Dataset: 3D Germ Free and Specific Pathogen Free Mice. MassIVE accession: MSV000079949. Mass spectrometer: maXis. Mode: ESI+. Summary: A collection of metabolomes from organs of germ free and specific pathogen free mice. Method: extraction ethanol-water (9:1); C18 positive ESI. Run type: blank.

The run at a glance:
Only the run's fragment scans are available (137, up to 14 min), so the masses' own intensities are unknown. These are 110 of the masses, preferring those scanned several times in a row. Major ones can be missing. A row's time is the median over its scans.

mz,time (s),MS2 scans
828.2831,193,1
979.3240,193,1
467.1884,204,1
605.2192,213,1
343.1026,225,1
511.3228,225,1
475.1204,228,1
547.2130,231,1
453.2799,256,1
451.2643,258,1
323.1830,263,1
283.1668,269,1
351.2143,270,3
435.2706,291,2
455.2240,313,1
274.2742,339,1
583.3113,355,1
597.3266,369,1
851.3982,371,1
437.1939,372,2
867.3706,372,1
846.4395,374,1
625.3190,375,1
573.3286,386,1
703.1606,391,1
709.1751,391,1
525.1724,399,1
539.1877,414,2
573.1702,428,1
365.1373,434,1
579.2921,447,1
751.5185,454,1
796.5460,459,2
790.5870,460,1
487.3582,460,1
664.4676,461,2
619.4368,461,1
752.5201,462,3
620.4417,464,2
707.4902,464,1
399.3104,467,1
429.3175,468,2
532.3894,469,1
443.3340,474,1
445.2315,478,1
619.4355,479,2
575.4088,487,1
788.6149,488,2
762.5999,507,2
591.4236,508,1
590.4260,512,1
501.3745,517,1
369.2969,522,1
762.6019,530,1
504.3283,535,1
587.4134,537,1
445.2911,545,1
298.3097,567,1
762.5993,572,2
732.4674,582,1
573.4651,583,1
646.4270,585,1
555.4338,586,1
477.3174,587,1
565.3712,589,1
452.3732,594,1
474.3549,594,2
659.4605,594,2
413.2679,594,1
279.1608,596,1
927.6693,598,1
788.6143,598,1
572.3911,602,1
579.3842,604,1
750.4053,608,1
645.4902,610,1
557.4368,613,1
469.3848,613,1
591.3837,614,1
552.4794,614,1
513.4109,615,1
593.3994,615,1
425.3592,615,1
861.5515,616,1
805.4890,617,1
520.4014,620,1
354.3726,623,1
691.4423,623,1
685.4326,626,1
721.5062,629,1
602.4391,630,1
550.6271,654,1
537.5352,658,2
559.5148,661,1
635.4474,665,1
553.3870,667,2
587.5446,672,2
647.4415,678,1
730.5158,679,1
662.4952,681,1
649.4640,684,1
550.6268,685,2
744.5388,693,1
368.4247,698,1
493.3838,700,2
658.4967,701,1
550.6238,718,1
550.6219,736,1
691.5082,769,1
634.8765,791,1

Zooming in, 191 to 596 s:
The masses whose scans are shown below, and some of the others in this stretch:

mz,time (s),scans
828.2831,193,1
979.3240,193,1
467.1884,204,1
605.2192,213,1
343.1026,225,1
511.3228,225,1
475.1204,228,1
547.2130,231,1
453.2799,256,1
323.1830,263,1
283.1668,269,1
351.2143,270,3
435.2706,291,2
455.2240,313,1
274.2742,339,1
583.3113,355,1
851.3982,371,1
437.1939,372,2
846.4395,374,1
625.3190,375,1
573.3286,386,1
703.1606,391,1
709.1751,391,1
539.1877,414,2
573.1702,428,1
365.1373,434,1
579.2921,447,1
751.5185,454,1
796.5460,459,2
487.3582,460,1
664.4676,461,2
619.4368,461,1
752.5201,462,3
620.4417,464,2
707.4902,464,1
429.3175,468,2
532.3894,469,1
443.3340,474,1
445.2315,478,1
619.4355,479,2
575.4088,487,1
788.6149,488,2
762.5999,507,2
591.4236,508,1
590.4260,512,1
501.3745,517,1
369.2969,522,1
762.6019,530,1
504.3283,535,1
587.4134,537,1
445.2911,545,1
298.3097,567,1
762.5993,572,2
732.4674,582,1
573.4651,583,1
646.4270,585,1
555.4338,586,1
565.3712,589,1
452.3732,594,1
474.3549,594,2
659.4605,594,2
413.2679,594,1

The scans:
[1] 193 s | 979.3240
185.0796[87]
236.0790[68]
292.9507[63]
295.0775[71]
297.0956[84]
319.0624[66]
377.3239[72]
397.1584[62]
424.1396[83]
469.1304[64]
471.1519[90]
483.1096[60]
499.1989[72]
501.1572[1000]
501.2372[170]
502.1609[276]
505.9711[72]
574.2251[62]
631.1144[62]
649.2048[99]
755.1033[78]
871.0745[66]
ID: Best ion formula, uncertain: C40H60NaO26+. This ion alone may not settle the call.
Fragment ions:
- 295.0775 C12H16NaO7+
- 319.0624 C10H16NaO10+
- 377.3239 C21H45O5+
- 471.1519 C21H27O12+
- 649.2048 C20H41O23+

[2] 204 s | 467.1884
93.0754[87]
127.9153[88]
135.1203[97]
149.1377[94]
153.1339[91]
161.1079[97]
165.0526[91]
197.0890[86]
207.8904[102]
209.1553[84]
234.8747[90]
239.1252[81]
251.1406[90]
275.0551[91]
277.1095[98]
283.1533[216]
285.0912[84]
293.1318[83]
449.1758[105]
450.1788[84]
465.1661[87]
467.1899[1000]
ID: Best ion formula, uncertain: C21H32NaO10+. A better scan would help confirm this.

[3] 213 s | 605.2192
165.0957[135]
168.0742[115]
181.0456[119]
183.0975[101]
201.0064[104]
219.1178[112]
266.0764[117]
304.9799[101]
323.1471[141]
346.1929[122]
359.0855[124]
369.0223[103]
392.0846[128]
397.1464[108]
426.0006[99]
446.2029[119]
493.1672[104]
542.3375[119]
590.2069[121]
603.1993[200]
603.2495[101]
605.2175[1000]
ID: Best ion formula, uncertain: C28H38NaO13+. This ion alone may not settle the call.

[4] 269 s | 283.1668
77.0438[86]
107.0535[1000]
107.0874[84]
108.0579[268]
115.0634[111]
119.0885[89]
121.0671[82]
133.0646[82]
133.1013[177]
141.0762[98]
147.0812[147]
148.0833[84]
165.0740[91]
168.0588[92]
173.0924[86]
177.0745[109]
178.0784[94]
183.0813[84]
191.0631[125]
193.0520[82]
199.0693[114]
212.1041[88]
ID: By mass alone: 133.1013 C10H13+.

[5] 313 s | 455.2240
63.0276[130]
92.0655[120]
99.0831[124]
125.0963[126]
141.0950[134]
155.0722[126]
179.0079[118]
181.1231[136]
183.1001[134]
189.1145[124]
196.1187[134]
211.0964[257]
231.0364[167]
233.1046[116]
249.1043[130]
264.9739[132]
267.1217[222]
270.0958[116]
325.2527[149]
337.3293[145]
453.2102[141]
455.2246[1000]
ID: Best ion formula, uncertain: C21H36NaO9+. This ion alone may not settle the call. Some main peaks are unassigned, so the spectrum may be mixed.

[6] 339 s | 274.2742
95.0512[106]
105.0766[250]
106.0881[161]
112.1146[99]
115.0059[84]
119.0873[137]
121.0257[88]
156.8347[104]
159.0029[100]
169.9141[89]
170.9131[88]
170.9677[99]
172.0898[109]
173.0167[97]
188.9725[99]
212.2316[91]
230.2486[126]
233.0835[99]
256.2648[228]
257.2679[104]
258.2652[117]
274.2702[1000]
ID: Neutral losses: H2O to 256.2648.

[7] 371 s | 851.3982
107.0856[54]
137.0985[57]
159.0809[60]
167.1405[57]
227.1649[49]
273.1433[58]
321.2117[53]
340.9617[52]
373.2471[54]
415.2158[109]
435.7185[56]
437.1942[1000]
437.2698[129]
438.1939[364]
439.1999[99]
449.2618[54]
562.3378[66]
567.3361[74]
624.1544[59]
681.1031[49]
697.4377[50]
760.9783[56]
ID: Best ion formula, uncertain: C48H60NaO12+. A better scan would help confirm this.
Fragment ions:
- 107.0856 C8H11+
- 159.0809 C11H11O+
- 167.1405 C9H20NaO+
- 227.1649 C13H23O3+
- 415.2158 C17H35O11+
- 437.2698 C28H37O4+
- 438.1939 C31H27NaO+•

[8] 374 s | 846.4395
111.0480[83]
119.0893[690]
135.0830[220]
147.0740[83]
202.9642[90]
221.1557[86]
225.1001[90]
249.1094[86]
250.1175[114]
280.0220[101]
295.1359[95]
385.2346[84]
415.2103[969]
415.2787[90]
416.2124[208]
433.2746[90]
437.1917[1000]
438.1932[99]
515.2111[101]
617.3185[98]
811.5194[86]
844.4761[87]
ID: Best ion formula, uncertain: C48H64NO12+. This ion alone may not settle the call.
Fragment ions:
- 280.0220 C12H8O8+•
- 415.2103 C24H31O6+
- 433.2746 C29H37O3+
- 437.1917 C33H25O+
- 515.2111 C24H35O12+

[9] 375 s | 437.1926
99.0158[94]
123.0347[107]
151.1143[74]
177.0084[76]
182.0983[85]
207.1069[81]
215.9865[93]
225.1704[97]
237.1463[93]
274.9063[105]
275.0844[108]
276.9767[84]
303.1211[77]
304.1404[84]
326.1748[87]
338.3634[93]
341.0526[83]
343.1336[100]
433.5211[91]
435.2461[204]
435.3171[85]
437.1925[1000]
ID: Best ion formula, uncertain: C24H30NaO6+. A better scan would help confirm this.

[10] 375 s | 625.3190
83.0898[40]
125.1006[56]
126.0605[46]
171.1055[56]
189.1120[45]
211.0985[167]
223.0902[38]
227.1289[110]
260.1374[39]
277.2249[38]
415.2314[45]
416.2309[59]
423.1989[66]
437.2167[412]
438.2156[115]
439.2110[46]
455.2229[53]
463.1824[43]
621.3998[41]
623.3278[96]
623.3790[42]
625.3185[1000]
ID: Best ion formula, uncertain: C30H50NaO12+. This ion alone may not settle the call.
Fragment ions:
- 189.1120 C9H17O4+
- 227.1289 C12H19O4+
- 455.2229 C21H36NaO9+
- 463.1824 C20H31O12+
- 625.3185 C30H50NaO12+ (precursor)

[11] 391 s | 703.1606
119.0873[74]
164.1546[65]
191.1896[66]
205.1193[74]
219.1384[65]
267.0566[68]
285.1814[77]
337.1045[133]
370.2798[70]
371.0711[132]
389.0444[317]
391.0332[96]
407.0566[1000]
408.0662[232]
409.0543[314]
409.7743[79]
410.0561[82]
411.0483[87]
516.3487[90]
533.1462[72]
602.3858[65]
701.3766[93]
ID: Precursor ion composition C28H32FN2O18+; no structure assigned.
Fragment ions:
- 119.0873 C6H12FO+
- 205.1193 C8H17N2O4+
- 411.0483 C16H12FN2O10+

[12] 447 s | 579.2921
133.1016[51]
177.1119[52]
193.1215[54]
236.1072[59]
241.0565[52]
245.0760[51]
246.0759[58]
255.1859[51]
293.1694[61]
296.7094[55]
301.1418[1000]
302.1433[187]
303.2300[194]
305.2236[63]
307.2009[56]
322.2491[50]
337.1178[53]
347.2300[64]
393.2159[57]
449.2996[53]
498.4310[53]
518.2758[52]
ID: Best ion formula, uncertain: C32H44NaO8+. A better scan would help confirm this.
Fragment ions:
- 133.1016 C10H13+
- 193.1215 C12H17O2+

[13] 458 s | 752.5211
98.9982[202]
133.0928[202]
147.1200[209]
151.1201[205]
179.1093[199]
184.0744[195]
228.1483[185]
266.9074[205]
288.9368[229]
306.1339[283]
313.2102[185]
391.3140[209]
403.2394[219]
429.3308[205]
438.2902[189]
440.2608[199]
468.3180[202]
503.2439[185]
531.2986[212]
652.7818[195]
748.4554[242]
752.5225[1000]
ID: phosphatidylcholine; PC 34:5; C42H74NO8P; [M+H]+.
Fragment ions:
- 184.0744 C5H15NO4P+
- 306.1339 C16H20NO5+
- 403.2394 C24H36O3P+
- 438.2902 C25H43O4P+•
- 531.2986 C26H46NO8P+•
- 752.5225 C42H75NO8P+ (precursor)

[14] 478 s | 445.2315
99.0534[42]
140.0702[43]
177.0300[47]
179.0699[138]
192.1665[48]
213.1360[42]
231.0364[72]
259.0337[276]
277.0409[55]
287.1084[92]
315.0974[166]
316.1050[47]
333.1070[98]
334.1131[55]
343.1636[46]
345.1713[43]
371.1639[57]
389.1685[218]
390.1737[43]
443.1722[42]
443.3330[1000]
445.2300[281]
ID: Best ion formula, uncertain: C20H39NaO7P+.

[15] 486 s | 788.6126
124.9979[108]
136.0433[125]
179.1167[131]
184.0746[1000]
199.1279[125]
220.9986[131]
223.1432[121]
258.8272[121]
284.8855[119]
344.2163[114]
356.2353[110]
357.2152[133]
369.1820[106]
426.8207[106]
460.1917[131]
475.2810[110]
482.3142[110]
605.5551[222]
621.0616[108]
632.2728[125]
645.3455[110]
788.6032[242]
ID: Fragments are those of a phosphatidylcholine. Mass fits PC 36:1, C44H86NO8P, as [M+H]+. Sum composition; the individual chains are not resolved.
Fragment ions:
- 220.9986 C10H6O4P+
- 369.1820 C19H30O5P+
- 475.2810 C24H44O7P+
- 605.5551 C42H71NO+•

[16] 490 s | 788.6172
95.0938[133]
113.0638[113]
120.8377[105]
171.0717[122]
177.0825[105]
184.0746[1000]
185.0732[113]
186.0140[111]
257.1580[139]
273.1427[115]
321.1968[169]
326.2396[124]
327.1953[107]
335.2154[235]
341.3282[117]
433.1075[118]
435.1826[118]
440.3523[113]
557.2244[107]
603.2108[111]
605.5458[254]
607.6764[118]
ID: phosphatidylcholine; PC 36:1; C44H86NO8P; [M+H]+.
Fragment ions:
- 327.1953 C21H27O3+
- 440.3523 C22H51NO5P+
- 607.6764 C42H87O+

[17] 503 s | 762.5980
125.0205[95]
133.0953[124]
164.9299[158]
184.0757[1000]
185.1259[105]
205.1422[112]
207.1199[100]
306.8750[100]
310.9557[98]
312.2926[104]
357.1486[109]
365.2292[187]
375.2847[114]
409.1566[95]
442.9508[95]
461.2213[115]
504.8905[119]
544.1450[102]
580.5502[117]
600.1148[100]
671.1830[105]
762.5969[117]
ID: Probably PC 34:0, C42H84NO8P, as [M+H]+.

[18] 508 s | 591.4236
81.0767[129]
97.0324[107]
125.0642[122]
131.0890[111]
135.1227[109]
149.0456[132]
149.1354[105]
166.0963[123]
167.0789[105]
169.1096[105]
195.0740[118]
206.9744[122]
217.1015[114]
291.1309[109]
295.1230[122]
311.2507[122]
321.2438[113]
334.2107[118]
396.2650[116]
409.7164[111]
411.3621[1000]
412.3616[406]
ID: The ion is C35H59O7+. A better scan would help confirm this. Some main peaks are unassigned, so the spectrum may be mixed.

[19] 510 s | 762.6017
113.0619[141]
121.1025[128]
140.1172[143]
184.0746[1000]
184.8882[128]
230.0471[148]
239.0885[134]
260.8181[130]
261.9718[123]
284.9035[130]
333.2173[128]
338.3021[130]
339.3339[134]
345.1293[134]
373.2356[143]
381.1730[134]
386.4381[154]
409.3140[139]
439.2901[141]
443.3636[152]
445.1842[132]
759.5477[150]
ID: Level 3: PC 34:0 | C42H84NO8P | [M+H]+. Only the total of carbons and double bonds is known.
Fragment ions:
- 333.2173 C17H34O4P+
- 443.3636 C26H52O3P+

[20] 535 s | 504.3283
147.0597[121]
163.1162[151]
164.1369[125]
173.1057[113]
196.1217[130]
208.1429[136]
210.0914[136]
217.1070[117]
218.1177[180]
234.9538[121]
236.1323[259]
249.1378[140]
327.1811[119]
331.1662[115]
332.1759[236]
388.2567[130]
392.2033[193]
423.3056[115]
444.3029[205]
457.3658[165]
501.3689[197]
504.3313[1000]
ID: The ion is C27H47NNaO6+. A better scan would help confirm this.

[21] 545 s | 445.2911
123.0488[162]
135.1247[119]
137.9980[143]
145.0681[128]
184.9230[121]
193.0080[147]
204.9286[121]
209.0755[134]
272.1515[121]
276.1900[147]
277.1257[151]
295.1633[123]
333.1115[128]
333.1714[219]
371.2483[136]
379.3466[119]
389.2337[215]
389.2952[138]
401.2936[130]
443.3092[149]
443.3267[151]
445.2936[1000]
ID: Best ion formula, uncertain: C25H42NaO5+. This ion alone may not settle the call. Some main peaks are unassigned, so the spectrum may be mixed.

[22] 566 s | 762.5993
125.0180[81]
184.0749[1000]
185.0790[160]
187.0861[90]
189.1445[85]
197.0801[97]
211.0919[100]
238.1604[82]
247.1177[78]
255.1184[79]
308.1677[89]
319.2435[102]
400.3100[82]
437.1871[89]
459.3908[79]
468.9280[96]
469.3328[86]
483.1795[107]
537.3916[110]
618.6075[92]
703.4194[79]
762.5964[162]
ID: Fragments are those of a phosphatidylcholine. Mass fits PC 34:0, C42H84NO8P, as [M+H]+. Only the total of carbons and double bonds is known.
Fragment ions:
- 184.0749 C12H10NO+
- 197.0801 C10H13O4+
- 238.1604 C17H20N+
- 319.2435 C24H31+
- 537.3916 C28H58O7P+
- 762.5964 C42H85NO8P+ (precursor)

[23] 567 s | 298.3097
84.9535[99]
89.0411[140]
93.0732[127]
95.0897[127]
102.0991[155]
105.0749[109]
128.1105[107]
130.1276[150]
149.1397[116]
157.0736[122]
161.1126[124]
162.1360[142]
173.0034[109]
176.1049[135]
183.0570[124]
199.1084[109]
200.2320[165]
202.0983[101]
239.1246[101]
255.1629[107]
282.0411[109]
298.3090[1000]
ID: Best ion formula, uncertain: C19H40NO+. Some main peaks are unassigned, so the spectrum may be mixed.

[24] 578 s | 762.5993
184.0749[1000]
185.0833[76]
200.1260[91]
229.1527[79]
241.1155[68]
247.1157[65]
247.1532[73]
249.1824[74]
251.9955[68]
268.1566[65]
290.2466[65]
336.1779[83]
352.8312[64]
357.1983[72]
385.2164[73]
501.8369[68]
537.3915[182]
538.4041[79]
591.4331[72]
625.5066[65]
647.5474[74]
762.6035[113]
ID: [M+H]+ of PC 34:0, C42H84NO8P (rule-based lipid annotation).
Fragment ions:
- 184.0749 C12H10NO+
- 247.1532 C12H23O5+
- 290.2466 C19H32NO+
- 537.3915 C28H58O7P+
- 762.6035 C42H85NO8P+ (precursor)

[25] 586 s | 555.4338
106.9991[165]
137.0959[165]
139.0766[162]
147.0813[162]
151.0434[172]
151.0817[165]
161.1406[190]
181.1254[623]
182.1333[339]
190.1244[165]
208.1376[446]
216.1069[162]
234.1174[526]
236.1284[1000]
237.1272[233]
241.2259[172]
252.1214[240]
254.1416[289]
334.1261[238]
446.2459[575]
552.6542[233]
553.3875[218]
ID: By mass alone: 161.1406 C6H17N4O+.

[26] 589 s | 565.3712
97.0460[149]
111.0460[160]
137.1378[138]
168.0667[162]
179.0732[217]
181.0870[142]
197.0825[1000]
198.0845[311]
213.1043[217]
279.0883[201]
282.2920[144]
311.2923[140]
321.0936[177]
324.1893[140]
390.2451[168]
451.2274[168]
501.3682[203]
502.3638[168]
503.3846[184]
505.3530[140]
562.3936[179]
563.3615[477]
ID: Neutral losses: C2H4O2 to 505.3530.

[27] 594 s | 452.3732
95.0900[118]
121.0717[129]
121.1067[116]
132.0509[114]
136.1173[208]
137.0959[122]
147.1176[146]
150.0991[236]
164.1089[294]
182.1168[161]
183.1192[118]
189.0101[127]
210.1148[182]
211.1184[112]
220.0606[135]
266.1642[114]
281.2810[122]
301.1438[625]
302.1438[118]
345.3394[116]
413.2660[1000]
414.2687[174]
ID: By mass alone: 147.1176 C11H15+.

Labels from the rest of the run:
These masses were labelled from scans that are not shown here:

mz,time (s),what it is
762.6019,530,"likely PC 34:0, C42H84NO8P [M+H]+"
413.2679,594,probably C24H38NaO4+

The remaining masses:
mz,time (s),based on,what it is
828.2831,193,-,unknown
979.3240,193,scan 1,tentatively C40H60NaO26+
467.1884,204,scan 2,tentatively C21H32NaO10+
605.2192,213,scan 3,tentatively C28H38NaO13+
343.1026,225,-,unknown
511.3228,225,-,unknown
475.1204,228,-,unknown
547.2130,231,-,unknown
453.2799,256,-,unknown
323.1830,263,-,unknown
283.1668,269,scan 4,unknown
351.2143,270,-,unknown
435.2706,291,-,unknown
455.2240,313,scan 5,tentatively C21H36NaO9+ (the spectrum may be mixed)
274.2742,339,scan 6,unknown
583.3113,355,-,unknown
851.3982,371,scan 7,tentatively C48H60NaO12+
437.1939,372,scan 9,tentatively C24H30NaO6+
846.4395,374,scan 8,tentatively C48H64NO12+
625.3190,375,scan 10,tentatively C30H50NaO12+
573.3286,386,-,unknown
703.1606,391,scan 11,C28H32FN2O18+
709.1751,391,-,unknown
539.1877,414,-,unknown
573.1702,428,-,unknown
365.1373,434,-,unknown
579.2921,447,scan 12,tentatively C32H44NaO8+
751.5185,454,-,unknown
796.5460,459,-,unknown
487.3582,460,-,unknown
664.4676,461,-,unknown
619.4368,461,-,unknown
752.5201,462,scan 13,"PC 34:5, C42H74NO8P [M+H]+"
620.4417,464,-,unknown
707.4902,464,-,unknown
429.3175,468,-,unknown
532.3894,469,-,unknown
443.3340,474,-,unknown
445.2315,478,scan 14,tentatively C20H39NaO7P+
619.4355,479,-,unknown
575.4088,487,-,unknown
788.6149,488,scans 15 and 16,"PC 36:1, C44H86NO8P [M+H]+"
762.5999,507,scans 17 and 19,"likely PC 34:0, C42H84NO8P [M+H]+"
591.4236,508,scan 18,probably C35H59O7+ (the spectrum may be mixed)
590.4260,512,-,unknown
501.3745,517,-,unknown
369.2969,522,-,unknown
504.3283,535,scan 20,probably C27H47NNaO6+
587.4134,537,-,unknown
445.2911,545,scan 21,tentatively C25H42NaO5+ (the spectrum may be mixed)
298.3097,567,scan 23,tentatively C19H40NO+ (the spectrum may be mixed)
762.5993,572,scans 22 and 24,"PC 34:0, C42H84NO8P [M+H]+"
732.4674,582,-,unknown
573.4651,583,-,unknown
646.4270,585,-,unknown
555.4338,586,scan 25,unknown
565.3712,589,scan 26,unknown
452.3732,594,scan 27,unknown
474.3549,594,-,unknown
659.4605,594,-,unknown